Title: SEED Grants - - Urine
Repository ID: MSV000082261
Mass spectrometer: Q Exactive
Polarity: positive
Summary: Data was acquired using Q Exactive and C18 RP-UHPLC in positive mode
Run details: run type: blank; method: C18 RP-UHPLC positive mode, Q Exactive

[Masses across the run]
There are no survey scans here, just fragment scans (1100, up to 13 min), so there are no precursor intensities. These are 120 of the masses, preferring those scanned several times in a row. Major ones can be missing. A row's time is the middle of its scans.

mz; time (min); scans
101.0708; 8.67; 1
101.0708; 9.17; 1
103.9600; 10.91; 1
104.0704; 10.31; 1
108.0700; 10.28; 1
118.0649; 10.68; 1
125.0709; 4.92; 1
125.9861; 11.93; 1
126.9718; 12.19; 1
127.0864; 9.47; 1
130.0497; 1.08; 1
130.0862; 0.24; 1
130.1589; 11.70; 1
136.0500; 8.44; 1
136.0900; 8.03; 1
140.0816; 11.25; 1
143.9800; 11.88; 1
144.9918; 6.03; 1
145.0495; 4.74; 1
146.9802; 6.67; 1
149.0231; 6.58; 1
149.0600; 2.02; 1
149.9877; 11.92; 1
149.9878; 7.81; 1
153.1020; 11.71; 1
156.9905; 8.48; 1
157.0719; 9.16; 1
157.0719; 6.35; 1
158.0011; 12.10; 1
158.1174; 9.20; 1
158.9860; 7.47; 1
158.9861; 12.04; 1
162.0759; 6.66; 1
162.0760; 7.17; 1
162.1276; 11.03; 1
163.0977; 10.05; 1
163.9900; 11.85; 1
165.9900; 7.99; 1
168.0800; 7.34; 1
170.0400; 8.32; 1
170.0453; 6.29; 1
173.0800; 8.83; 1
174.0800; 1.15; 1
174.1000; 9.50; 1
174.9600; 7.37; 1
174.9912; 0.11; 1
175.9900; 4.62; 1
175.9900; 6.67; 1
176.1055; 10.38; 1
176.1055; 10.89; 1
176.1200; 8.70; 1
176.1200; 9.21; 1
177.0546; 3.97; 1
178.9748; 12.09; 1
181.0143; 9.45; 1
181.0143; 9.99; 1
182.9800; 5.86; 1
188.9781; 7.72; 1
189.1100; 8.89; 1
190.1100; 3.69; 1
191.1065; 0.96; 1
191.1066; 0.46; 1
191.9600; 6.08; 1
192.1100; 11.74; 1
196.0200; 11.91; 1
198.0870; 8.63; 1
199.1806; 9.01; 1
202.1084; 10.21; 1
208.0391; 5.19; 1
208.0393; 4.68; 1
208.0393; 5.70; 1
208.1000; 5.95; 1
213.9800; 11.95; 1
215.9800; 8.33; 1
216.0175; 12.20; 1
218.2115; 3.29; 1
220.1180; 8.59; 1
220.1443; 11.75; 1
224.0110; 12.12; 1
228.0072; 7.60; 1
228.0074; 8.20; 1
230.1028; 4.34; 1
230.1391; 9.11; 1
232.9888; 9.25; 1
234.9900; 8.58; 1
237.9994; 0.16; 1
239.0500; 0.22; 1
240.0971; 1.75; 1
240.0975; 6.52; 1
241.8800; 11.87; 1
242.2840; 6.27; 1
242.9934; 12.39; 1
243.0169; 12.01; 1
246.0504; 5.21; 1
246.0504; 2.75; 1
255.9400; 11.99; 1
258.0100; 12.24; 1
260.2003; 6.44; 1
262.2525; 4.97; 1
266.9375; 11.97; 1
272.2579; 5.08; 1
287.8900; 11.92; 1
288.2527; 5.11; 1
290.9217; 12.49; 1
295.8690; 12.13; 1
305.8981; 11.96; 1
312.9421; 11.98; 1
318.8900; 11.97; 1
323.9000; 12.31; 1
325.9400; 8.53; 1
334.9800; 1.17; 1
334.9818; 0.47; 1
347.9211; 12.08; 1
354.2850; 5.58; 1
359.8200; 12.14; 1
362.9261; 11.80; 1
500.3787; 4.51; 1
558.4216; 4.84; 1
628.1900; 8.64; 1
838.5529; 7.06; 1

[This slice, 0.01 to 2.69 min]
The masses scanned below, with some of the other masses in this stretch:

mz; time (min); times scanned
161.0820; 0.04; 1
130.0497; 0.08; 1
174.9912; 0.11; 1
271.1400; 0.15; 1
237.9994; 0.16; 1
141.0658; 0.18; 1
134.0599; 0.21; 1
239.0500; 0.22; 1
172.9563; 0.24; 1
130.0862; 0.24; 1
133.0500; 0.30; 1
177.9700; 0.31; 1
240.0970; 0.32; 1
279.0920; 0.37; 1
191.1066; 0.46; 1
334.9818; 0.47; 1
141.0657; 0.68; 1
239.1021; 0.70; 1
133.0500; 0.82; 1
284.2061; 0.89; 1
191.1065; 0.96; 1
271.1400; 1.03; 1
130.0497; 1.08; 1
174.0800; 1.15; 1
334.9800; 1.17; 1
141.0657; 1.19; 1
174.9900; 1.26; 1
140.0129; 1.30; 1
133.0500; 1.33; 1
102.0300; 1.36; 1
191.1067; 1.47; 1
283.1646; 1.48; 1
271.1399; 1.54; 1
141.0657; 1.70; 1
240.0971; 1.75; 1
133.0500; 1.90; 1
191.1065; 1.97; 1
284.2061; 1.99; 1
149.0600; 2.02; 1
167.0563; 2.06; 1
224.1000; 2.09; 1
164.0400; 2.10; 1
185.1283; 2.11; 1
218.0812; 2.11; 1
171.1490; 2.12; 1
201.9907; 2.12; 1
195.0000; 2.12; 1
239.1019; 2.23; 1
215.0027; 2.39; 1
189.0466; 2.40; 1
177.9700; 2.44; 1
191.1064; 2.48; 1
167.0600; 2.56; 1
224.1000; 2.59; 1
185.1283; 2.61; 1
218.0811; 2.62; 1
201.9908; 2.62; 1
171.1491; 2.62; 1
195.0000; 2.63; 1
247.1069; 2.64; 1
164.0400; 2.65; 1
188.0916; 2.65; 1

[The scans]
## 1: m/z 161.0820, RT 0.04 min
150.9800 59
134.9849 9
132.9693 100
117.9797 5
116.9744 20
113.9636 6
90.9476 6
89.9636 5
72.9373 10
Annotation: Likely inorganic or metal-containing ion.

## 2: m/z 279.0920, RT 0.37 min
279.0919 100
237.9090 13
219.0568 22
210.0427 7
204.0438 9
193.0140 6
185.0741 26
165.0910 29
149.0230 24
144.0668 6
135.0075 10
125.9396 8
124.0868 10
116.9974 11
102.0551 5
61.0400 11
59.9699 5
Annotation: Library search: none. No confident formula. Fragments with one fitting formula: 124.0868 C6H10N3+.

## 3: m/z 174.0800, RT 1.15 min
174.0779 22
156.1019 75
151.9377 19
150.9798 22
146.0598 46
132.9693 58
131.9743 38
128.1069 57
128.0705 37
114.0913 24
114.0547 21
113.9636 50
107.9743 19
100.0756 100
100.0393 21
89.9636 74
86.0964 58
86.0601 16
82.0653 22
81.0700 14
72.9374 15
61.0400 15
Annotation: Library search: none. No confident formula. Fragments with one fitting formula: 86.0964 C5H12N+, 82.0653 C5H8N+, 81.0700 C6H9+.

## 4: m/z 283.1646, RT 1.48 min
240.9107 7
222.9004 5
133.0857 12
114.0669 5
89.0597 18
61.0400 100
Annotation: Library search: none. Tentative formulas, best first: C14H23N2O4+ 0.74. The first would be C14H22N2O4 as [M+H]+. Fragments with one fitting formula: 133.0857 C6H13O3+, 89.0597 C4H9O2+.

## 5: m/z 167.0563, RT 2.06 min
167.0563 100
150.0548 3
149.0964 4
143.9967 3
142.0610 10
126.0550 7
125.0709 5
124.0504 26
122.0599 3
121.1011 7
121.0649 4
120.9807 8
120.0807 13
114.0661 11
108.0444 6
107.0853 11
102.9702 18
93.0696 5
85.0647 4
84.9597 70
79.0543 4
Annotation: Likely formula C6H6N4O2 ([M+H]+, ion C6H7N4O2+).

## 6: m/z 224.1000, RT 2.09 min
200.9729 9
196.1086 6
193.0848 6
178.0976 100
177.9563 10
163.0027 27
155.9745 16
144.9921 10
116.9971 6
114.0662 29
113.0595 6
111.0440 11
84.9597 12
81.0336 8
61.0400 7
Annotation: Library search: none. No confident formula. Fragments with one fitting formula: 114.0662 C4H8N3O+, 113.0595 C6H9O2+, 111.0440 C6H7O2+, 81.0336 C5H5O+.

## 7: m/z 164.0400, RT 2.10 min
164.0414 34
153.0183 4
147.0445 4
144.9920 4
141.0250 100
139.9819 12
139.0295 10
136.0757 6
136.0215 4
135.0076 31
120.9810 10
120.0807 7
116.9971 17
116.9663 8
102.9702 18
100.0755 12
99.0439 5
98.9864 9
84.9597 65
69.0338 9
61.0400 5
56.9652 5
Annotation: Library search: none. No confident formula.

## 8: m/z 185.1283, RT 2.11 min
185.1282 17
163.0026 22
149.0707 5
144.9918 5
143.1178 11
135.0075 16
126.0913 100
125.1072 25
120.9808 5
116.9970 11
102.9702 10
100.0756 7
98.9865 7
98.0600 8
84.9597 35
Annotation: Likely formula C9H16N2O2 ([M+H]+, ion C9H17N2O2+).
Structure candidates for C9H16N2O2 [M+H]+, most likely first: 0.46 N-[3-(2-oxopyrrolidin-1-yl)propyl]acetamide, CC(=O)NCCCN1CCCC1=O; 0.54 something else
Peak assignments: m/z 185.1282 precursor; m/z 143.1178 C7H15N2O+ (C2H2O lost); m/z 126.0913 C7H12NO+ (C2H5NO lost); m/z 125.1072 C7H13N2+ (C2H4O2 lost); m/z 100.0756 C5H10NO+ (C4H7NO lost); m/z 98.0600 C5H8NO+ (C4H9NO lost)

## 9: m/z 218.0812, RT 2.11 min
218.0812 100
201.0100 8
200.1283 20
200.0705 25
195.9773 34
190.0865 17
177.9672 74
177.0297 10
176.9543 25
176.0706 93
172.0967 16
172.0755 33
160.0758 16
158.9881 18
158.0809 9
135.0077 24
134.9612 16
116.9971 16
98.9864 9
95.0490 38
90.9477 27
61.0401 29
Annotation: Best ion formula, uncertain: C12H12NO3+.

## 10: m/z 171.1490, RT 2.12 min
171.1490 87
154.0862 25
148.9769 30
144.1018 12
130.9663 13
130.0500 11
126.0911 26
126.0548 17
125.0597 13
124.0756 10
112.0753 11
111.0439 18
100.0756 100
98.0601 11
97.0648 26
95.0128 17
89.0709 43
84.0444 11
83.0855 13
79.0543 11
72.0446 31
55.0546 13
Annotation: Likely formula C9H18N2O ([M+H]+, ion C9H19N2O+).
Peak assignments: m/z 171.1490 precursor; m/z 126.0911 C7H12NO+ (C2H7N lost); m/z 112.0753 C6H10NO+ (C3H9N lost); m/z 100.0756 C5H10NO+ (C4H9N lost); m/z 98.0601 C5H8NO+ (C4H11N lost); m/z 97.0648 C6H9O+ (C3H10N2 lost); m/z 89.0709 C3H9N2O+ (C6H10 lost); m/z 84.0444 C4H6NO+ (C5H13N lost); m/z 83.0855 C6H11+ (C3H8N2O lost); m/z 79.0543 C6H7+; m/z 72.0446 C3H6NO+ (C6H13N lost); m/z 55.0546 C4H7+

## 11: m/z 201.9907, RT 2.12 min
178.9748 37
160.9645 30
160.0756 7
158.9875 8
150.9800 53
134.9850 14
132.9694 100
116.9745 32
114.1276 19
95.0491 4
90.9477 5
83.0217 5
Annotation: Likely inorganic or metal-containing ion.

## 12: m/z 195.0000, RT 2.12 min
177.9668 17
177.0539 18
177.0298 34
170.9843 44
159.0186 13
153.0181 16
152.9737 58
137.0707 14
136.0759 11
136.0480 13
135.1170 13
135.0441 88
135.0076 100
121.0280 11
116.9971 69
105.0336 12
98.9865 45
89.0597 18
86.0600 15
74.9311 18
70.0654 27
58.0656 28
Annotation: Likely calcium adduct ion: CaC4H11O4S+.

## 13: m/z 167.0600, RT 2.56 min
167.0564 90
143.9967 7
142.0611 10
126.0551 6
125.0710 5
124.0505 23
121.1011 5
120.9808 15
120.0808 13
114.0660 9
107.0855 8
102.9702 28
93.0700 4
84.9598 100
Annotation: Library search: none. No confident formula.

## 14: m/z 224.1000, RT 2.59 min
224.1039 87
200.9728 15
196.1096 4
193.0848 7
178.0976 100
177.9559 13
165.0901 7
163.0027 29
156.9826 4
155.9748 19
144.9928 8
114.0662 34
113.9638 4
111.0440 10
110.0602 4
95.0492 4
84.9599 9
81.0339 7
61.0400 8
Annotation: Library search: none. No confident formula. Fragments with one fitting formula: 114.0662 C4H8N3O+, 111.0440 C6H7O2+, 81.0339 C5H5O+.

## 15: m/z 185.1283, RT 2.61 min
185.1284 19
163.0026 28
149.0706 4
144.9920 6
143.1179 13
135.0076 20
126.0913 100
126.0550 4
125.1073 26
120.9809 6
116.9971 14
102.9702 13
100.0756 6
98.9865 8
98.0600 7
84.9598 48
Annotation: Likely formula C9H16N2O2 ([M+H]+, ion C9H17N2O2+).
Structure candidates for C9H16N2O2 [M+H]+, most likely first: 0.46 N-[3-(2-oxopyrrolidin-1-yl)propyl]acetamide, CC(=O)NCCCN1CCCC1=O; 0.54 something else
Peak assignments: m/z 185.1284 precursor; m/z 143.1179 C7H15N2O+ (C2H2O lost); m/z 126.0913 C7H12NO+ (C2H5NO lost); m/z 126.0550 C6H8NO2+ (C3H9N lost); m/z 125.1073 C7H13N2+ (C2H4O2 lost); m/z 100.0756 C5H10NO+ (C4H7NO lost); m/z 98.0600 C5H8NO+ (C4H9NO lost)

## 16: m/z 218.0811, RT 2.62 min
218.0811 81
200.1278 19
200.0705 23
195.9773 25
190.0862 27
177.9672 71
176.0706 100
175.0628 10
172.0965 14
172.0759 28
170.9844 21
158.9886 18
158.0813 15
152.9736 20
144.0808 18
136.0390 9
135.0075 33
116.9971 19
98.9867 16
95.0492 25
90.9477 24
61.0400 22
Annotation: Best ion formula, uncertain: C12H12NO3+.

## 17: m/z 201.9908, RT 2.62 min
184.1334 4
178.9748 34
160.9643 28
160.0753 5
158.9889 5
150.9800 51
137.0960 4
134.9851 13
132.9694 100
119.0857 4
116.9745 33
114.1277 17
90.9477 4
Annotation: Likely inorganic or metal-containing ion.

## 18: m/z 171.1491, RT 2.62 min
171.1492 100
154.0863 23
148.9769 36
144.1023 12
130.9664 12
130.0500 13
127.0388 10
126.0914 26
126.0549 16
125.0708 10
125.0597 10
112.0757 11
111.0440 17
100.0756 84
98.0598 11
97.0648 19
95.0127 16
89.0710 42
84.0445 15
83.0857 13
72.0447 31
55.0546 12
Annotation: Likely formula C9H18N2O ([M+H]+, ion C9H19N2O+).
Peak assignments: m/z 171.1492 precursor; m/z 126.0914 C7H12NO+ (C2H7N lost); m/z 112.0757 C6H10NO+ (C3H9N lost); m/z 100.0756 C5H10NO+ (C4H9N lost); m/z 98.0598 C5H8NO+ (C4H11N lost); m/z 97.0648 C6H9O+ (C3H10N2 lost); m/z 89.0710 C3H9N2O+ (C6H10 lost); m/z 84.0445 C4H6NO+ (C5H13N lost); m/z 83.0857 C6H11+ (C3H8N2O lost); m/z 72.0447 C3H6NO+ (C6H13N lost); m/z 55.0546 C4H7+

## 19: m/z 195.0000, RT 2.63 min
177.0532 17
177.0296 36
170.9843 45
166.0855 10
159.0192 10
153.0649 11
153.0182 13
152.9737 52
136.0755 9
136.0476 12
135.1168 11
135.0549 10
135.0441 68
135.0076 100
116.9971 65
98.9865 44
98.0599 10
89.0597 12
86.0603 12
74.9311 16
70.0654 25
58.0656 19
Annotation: Likely calcium adduct ion: CaC4H11O4S+.

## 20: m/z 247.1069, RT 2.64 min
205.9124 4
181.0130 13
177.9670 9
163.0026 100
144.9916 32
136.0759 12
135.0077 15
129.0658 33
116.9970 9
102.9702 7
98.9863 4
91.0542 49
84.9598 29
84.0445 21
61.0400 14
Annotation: Ion formula C13H15N2O3+; adduct and structure open.

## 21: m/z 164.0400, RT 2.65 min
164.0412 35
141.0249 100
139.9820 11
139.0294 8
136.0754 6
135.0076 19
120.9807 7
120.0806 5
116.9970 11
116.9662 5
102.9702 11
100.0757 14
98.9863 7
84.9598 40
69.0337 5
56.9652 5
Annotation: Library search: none. No confident formula.

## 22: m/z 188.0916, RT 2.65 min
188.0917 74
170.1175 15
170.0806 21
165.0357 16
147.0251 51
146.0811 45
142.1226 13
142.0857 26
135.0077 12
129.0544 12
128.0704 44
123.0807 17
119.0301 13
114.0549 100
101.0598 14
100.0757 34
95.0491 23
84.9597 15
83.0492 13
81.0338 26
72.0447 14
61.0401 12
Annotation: Likely formula C8H13NO4 ([M+H]+, ion C8H14NO4+).
Peak assignments: m/z 188.0917 precursor; m/z 170.0806 C8H12NO3+ (H2O lost); m/z 146.0811 C6H12NO3+ (C2H2O lost); m/z 142.0857 C7H12NO2+ (CH2O2 lost); m/z 129.0544 C6H9O3+ (C2H5NO lost); m/z 128.0704 C6H10NO2+ (C2H4O2 lost); m/z 114.0549 C5H8NO2+ (C3H6O2 lost); m/z 101.0598 C5H9O2+ (C3H5NO2 lost); m/z 100.0757 C5H10NO+ (C3H4O3 lost); m/z 95.0491 C6H7O+ (C2H7NO3 lost); m/z 83.0492 C5H7O+; m/z 81.0338 C5H5O+; m/z 72.0447 C3H6NO+

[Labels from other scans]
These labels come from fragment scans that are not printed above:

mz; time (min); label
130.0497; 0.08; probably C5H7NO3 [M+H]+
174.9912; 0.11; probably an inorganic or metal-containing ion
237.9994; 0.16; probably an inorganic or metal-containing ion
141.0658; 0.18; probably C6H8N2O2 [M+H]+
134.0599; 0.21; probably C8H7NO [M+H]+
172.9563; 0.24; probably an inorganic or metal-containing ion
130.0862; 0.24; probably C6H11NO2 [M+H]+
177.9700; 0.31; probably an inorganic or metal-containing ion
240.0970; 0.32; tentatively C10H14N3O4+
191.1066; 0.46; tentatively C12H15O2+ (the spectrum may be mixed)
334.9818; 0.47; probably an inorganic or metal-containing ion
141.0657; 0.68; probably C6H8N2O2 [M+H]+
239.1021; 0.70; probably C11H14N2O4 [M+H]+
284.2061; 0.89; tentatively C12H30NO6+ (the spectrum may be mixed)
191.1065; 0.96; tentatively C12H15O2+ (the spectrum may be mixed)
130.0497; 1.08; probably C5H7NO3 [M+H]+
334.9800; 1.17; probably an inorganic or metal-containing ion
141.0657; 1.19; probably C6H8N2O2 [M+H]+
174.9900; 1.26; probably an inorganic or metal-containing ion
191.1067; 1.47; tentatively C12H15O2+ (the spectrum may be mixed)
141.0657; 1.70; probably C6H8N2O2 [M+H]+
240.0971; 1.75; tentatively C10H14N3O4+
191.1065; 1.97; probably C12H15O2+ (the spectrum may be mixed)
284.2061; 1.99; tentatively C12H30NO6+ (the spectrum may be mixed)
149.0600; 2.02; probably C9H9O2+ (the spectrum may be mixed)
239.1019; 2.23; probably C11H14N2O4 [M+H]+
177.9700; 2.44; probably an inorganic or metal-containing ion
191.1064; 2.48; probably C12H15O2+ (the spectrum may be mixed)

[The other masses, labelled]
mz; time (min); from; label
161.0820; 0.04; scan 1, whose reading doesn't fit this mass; unknown
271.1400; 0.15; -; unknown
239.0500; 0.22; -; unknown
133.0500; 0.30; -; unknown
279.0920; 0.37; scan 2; unknown
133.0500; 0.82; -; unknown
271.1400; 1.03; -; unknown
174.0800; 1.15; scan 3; unknown
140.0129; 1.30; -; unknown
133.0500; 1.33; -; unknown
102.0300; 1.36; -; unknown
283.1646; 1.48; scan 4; unknown
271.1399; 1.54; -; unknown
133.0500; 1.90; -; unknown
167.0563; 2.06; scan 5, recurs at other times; probably C6H6N4O2 [M+H]+ (perhaps background, or a peak's tail)
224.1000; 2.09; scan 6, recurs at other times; unknown (perhaps background, or a peak's tail)
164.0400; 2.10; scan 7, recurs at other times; unknown (perhaps background, or a peak's tail)
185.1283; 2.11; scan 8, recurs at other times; probably C9H16N2O2 [M+H]+ (perhaps background, or a peak's tail)
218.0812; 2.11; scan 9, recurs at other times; tentatively C12H12NO3+ (perhaps background, or a peak's tail)
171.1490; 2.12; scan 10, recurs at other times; probably C9H18N2O [M+H]+ (perhaps background, or a peak's tail)
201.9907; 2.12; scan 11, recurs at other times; probably an inorganic or metal-containing ion (perhaps background, or a peak's tail)
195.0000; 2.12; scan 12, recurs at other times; probably a calcium adduct ion (perhaps background, or a peak's tail)
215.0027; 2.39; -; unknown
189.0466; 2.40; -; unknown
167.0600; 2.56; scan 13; unknown
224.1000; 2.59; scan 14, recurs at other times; unknown (perhaps background, or a peak's tail)
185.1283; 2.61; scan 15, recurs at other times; probably C9H16N2O2 [M+H]+ (perhaps background, or a peak's tail)
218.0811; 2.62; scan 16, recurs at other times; tentatively C12H12NO3+ (perhaps background, or a peak's tail)
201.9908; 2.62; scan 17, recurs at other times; probably an inorganic or metal-containing ion (perhaps background, or a peak's tail)
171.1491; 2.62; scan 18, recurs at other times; probably C9H18N2O [M+H]+ (perhaps background, or a peak's tail)
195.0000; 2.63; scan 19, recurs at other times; probably a calcium adduct ion (perhaps background, or a peak's tail)
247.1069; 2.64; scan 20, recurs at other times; probably C13H15N2O3+ (perhaps background, or a peak's tail)
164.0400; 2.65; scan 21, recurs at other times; unknown (perhaps background, or a peak's tail)
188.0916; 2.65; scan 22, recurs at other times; probably C8H13NO4 [M+H]+ (perhaps background, or a peak's tail)